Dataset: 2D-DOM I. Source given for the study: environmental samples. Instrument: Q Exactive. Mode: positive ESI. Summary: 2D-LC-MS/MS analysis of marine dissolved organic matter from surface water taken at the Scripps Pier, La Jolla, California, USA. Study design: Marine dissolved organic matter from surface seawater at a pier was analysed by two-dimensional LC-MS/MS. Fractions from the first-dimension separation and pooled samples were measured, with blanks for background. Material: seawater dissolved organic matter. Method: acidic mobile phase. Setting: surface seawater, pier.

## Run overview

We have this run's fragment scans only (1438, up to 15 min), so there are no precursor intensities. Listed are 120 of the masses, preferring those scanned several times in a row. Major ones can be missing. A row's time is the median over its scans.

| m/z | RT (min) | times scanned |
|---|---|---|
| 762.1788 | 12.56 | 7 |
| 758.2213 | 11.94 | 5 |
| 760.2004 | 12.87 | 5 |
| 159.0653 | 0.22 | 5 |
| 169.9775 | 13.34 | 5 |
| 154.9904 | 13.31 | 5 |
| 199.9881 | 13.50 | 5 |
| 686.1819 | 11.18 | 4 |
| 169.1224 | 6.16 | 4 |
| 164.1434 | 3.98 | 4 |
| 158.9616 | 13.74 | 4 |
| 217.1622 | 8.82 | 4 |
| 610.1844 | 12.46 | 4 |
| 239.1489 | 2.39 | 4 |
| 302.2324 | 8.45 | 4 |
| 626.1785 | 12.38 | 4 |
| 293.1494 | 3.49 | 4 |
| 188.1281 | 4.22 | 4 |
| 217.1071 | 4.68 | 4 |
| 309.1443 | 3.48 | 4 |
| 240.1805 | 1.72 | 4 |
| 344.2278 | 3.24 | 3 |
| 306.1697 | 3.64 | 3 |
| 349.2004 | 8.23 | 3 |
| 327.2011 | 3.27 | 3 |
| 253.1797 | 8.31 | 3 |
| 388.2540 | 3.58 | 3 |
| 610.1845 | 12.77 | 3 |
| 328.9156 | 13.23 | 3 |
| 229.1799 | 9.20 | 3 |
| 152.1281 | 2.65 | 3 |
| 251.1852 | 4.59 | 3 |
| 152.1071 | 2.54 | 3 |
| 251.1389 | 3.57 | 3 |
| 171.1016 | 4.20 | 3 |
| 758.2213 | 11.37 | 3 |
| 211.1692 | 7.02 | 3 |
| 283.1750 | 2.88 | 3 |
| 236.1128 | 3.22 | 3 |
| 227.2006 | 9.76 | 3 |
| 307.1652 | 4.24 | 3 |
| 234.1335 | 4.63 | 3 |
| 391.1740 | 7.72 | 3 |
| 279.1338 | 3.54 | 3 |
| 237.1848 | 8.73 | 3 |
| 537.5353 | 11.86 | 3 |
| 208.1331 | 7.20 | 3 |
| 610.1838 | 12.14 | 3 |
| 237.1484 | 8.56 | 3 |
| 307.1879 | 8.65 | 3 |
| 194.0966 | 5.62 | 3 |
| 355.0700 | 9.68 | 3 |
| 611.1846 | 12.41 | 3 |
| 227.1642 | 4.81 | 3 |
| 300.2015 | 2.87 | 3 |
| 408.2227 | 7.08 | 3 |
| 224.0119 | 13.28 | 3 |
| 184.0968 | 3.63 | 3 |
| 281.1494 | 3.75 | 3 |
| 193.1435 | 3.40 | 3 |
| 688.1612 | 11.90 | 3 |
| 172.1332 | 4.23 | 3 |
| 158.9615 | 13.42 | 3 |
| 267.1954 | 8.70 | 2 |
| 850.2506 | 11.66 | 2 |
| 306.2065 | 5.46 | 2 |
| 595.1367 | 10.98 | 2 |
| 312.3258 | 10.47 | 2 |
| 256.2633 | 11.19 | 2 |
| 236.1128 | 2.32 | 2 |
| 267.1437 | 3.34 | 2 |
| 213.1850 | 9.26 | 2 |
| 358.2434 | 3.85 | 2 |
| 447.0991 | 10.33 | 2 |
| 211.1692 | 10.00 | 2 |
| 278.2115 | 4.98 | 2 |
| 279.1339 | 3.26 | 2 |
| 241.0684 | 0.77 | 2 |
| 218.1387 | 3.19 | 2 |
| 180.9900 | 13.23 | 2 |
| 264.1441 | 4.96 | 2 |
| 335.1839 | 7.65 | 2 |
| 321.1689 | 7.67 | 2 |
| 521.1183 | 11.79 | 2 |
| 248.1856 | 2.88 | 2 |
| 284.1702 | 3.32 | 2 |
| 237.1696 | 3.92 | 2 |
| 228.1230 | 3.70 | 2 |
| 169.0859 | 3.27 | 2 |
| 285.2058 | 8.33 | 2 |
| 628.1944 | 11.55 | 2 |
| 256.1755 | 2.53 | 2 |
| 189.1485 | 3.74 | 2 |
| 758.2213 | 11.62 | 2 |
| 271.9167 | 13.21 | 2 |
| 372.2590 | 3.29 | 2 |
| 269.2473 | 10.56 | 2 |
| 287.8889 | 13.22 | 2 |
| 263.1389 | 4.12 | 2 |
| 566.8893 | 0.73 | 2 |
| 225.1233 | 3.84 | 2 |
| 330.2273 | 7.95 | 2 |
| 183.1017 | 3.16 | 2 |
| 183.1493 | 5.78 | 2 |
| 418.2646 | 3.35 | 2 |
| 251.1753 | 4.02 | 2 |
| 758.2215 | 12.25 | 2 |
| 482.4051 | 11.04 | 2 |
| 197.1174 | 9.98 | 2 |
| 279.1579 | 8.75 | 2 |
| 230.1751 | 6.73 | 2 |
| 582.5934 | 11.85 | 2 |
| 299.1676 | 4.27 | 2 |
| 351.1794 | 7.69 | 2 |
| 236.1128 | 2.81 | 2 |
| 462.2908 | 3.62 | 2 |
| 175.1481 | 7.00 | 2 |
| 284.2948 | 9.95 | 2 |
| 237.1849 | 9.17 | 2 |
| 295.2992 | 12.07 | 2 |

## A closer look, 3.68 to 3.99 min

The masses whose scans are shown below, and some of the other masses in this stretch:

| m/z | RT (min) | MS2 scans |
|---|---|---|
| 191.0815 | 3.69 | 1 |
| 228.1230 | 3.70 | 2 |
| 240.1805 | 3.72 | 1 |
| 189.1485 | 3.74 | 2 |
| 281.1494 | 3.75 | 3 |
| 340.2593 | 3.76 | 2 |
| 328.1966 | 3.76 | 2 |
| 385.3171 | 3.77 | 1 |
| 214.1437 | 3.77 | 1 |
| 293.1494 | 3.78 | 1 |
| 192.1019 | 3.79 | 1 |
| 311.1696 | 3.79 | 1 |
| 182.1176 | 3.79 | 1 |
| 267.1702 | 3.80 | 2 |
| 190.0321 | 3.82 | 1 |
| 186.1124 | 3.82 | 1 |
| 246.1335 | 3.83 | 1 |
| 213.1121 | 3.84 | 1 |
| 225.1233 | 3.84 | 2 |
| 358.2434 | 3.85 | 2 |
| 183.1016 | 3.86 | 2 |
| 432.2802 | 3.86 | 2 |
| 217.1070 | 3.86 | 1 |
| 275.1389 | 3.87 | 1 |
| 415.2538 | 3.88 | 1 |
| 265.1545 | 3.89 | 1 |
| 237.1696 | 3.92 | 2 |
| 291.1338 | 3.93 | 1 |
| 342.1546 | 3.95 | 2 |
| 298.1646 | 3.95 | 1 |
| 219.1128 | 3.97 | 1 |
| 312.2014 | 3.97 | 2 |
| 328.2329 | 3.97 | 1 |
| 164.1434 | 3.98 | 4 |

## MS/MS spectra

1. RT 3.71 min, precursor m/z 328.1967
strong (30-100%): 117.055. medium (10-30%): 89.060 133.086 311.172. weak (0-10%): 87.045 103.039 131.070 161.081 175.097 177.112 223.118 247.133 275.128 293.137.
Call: Likely COC(=O)COCCOCCOCCOCCOCCO (C13H26O8, [M+NH4]+). (p = 0.73). Likely class: Carboxylic acids and derivatives.
Structure candidates for C13H26O8 [M+NH4]+, most likely first: COC(=O)COCCOCCOCCOCCOCCO: 73% | something else: 27%

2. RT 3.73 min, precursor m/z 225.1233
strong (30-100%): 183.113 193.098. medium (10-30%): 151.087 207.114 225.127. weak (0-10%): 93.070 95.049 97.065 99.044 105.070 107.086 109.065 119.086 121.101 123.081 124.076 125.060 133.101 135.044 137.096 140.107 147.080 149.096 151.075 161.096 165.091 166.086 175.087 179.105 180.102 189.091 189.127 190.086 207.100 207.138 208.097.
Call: Likely formula C11H16N2O3 ([M+H]+, ion C11H17N2O3+). (p = 0.84)

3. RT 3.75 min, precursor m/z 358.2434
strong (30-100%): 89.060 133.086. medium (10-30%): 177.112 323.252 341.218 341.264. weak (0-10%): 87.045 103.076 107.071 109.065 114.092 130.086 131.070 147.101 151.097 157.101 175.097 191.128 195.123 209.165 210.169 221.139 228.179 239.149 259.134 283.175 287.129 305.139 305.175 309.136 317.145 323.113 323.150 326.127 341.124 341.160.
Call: Peaks explained: 341.218 C15H33O8+, 283.175 C12H27O7+, 177.112 C8H17O4+, 133.086 C6H13O3+, 89.060 C4H9O2+, 87.045 C4H7O2+. Likely formula C15H32O8 ([M+NH4]+, ion C15H36NO8+). (p = 0.96) Likely class: Organooxygen compounds.

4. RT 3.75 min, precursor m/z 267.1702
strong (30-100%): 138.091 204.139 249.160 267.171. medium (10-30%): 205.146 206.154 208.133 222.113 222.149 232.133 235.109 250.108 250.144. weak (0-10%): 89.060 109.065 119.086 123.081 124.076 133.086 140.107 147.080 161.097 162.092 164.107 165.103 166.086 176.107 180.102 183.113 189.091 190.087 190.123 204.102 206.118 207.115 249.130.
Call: Composition C14H23N2O3+; not identified further. (p = 1.00)

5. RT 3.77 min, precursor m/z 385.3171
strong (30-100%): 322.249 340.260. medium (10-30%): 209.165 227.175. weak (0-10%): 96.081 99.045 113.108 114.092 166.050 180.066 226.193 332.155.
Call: Ranked ion formulas (unconfirmed): C20H41N4O3+ 0.77. If right, neutral C20H40N4O3, [M+H]+. Assuming C20H41N4O3+: assigned ions: 340.260 C18H34N3O3+, 322.249 C18H32N3O2+, 227.175 C12H23N2O2+, 209.165 C12H21N2O+, 114.092 C6H12NO+, 96.081 C6H10N+. Precursor loses C2H7N to 340.260.

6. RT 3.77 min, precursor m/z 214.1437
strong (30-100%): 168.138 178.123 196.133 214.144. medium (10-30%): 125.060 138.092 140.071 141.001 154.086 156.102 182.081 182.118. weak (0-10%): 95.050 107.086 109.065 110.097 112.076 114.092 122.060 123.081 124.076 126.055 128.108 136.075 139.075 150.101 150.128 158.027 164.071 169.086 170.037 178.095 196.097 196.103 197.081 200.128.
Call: Likely formula C11H19NO3 ([M+H]+, ion C11H20NO3+). (p = 0.89)

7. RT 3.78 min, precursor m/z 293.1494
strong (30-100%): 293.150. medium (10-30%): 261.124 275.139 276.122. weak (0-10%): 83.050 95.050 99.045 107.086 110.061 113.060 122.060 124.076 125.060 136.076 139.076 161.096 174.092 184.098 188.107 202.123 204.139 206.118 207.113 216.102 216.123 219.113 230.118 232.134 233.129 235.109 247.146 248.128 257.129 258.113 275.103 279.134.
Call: Composition C15H21N2O4+; not identified further. (p = 0.96).
Structure candidates for C15H20N2O4 [M+H]+, most likely first: Epiderstatin, CC1CC(C)C(O)=NC1=CC(=O)CC1CC(=O)N=C(O)C1: 19% | Bripiodionen, CC(C)C1OC(=C2C(=O)C(CC(N)=O)N=C2O)C=CC1C: 17% | CC1(C)CC(=O)C(C(=N)CC2CC(=O)NC(=O)C2)=C(O)C1: 7% | CC1CC(C)C(O)=C(C(=N)CC2CC(=O)NC(=O)C2)C1=O: 5% | something else: 52%

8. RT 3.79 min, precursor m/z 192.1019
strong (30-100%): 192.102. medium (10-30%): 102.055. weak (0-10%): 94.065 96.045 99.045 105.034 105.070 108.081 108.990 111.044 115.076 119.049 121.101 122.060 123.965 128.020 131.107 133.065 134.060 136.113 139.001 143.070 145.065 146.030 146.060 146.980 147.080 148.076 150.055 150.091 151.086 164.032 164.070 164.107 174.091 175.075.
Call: Composition C11H14NO2+; not identified further. (p = 0.96)

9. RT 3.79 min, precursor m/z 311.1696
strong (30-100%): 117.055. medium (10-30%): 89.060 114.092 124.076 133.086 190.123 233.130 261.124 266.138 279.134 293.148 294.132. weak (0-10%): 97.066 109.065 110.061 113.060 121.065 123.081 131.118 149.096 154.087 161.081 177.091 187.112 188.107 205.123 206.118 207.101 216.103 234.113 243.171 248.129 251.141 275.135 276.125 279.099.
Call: Appears at about the same time as scan 1, and together they fit one molecule, C13H26O8, as [M+NH4]+ there and [M+H]+ here. That would make the ion C13H27O8+.

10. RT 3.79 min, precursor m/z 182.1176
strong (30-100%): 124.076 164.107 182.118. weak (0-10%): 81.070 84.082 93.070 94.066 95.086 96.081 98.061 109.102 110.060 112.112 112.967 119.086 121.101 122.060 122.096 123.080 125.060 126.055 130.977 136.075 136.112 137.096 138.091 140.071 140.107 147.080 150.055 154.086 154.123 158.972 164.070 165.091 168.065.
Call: Composition C10H16NO2+; not identified further. (p = 1.00)

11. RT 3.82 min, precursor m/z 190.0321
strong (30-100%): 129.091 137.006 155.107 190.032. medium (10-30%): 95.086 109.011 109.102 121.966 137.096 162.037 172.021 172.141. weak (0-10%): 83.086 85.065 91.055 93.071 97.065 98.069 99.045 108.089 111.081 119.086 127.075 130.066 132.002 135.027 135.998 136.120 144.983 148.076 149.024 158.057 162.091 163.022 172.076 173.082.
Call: Composition C10H8NOS+; not identified further. This ion alone may not settle the call.

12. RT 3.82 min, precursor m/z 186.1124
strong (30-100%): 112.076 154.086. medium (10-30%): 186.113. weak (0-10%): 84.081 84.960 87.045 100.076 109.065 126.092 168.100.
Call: Composition C9H16NO3+; not identified further. (p = 1.00)

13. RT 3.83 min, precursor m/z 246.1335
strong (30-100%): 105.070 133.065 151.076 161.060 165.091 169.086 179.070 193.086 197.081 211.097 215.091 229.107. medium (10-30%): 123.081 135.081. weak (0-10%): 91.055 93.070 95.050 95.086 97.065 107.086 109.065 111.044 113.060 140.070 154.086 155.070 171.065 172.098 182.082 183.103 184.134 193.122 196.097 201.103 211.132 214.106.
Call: Assigned product ions: 197.081 C10H13O4+, 151.076 C9H11O2+. Composition C11H20NO5+; not identified further. (p = 1.00)

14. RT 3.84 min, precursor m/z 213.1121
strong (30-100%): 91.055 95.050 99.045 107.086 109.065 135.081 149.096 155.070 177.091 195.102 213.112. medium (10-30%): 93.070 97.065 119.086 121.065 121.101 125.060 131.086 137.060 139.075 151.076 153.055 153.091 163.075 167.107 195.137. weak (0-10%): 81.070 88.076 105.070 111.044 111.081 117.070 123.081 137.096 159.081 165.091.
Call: Likely formula C11H16O4 ([M+H]+, ion C11H17O4+). (p = 0.81).
Structure candidates for C11H16O4 [M+H]+, most likely first: 1-(2-methyl-5-oxooxolan-2-yl)hexane-2,5-dione, CC(=O)CCC(=O)CC1(C)CCC(=O)O1: 28% | 4-[(2-methyl-5-oxooxolan-2-yl)methyl]pent-4-enoic acid, C=C(CCC(=O)O)CC1(C)CCC(=O)O1: 4% | something else: 68%

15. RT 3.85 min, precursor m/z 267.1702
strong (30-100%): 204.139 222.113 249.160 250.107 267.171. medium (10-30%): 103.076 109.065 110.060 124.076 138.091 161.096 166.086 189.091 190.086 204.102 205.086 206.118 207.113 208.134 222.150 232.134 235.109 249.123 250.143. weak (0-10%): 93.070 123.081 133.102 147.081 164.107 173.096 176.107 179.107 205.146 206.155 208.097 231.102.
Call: Composition C14H23N2O3+; not identified further. (p = 1.00)

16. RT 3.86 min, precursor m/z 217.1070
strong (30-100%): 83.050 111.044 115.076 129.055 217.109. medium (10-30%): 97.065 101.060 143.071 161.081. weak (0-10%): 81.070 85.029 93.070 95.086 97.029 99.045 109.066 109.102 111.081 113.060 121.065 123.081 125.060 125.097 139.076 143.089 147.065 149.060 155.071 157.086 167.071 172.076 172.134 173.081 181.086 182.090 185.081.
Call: Assigned ions: 129.055 C6H9O3+, 115.076 C6H11O2+, 111.044 C6H7O2+, 83.050 C5H7O+. Composition C10H17O5+; not identified further. (p = 0.94)

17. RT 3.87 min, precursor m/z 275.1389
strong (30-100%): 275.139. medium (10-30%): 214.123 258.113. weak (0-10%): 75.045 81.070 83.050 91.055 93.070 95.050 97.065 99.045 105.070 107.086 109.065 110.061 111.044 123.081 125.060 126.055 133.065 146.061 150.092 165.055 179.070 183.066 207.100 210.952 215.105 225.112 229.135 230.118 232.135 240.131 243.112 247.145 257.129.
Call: Composition C15H19N2O3+; not identified further. (p = 0.98)

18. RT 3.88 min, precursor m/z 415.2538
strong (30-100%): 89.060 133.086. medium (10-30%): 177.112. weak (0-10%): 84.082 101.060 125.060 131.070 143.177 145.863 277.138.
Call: C18H38O10, seen as [M+H]+; assigned to Nonaethylene glycol, OCCOCCOCCOCCOCCOCCOCCOCCOCCO. (p = 0.90). Likely class: Organooxygen compounds.
Structure candidates for C18H38O10 [M+H]+, most likely first: Nonaethylene glycol, OCCOCCOCCOCCOCCOCCOCCOCCOCCO: 90% | something else: 10%

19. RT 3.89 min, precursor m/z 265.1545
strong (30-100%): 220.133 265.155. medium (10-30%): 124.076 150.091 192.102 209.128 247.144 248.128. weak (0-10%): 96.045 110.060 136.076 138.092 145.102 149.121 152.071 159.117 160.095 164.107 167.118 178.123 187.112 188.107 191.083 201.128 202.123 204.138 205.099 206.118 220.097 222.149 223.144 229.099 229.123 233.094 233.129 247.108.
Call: Composition C14H21N2O3+; not identified further. (p = 0.98)

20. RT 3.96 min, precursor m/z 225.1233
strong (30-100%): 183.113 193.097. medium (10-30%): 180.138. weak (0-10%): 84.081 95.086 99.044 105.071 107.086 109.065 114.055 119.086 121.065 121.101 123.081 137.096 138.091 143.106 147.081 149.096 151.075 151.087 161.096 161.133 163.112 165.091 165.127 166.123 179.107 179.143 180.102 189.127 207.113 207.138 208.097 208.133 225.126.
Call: Likely formula C11H16N2O3 ([M+H]+, ion C11H17N2O3+). (p = 0.86)

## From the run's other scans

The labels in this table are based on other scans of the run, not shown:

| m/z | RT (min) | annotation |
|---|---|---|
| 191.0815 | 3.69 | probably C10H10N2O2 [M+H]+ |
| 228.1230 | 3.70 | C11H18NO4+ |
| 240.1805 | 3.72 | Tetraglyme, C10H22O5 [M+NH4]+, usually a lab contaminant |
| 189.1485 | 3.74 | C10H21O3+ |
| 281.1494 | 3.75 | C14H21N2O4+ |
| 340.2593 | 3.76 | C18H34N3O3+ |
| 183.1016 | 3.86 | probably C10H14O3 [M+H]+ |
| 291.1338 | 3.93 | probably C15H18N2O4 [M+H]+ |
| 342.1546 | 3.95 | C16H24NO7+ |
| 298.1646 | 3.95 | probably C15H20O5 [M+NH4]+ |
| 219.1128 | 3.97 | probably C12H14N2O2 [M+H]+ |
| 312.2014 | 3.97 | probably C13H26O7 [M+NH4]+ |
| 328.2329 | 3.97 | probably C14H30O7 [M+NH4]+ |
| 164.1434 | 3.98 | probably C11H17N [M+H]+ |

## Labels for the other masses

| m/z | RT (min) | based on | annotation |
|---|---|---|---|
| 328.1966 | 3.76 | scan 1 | likely COC(=O)COCCOCCOCCOCCOCCO, C13H26O8 [M+NH4]+, usually a lab contaminant |
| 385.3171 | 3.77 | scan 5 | unknown |
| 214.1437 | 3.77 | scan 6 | probably C11H19NO3 [M+H]+ |
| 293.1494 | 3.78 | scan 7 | C15H21N2O4+ |
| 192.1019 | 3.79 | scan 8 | C11H14NO2+ |
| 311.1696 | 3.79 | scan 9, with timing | probably [M+H]+ of the molecule that gives 328.1966 (likely COC(=O)COCCOCCOCCOCCOCCO), usually a lab contaminant |
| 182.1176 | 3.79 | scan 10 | C10H16NO2+ |
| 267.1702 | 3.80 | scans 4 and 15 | C14H23N2O3+ |
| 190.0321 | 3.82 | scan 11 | probably C10H8NOS+ |
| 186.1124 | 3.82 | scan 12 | C9H16NO3+ |
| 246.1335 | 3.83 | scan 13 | C11H20NO5+ |
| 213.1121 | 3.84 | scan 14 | probably C11H16O4 [M+H]+ |
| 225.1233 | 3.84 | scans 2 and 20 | probably C11H16N2O3 [M+H]+ |
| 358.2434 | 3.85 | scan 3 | probably C15H32O8 [M+NH4]+, in a PEG-type series, so probably a contaminant |
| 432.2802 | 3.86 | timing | probably [M+NH4]+ of the molecule that gives 415.2538 (Nonaethylene glycol), usually a lab contaminant |
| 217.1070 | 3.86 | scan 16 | C10H17O5+ |
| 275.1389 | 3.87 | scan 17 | C15H19N2O3+ |
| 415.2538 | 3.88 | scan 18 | Nonaethylene glycol, C18H38O10 [M+H]+, usually a lab contaminant |
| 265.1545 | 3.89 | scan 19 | C14H21N2O3+ |
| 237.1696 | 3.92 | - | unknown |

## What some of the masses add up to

- At 3.76 min, 2 masses probably come from one molecule, likely COC(=O)COCCOCCOCCOCCOCCO (C13H26O8), usually a lab contaminant: 328.1966 [M+NH4]+ and 311.1696 [M+H]+.
- At 3.88 min, 2 masses probably come from one molecule, Nonaethylene glycol (C18H38O10), usually a lab contaminant: 415.2538 [M+H]+ and 432.2802 [M+NH4]+.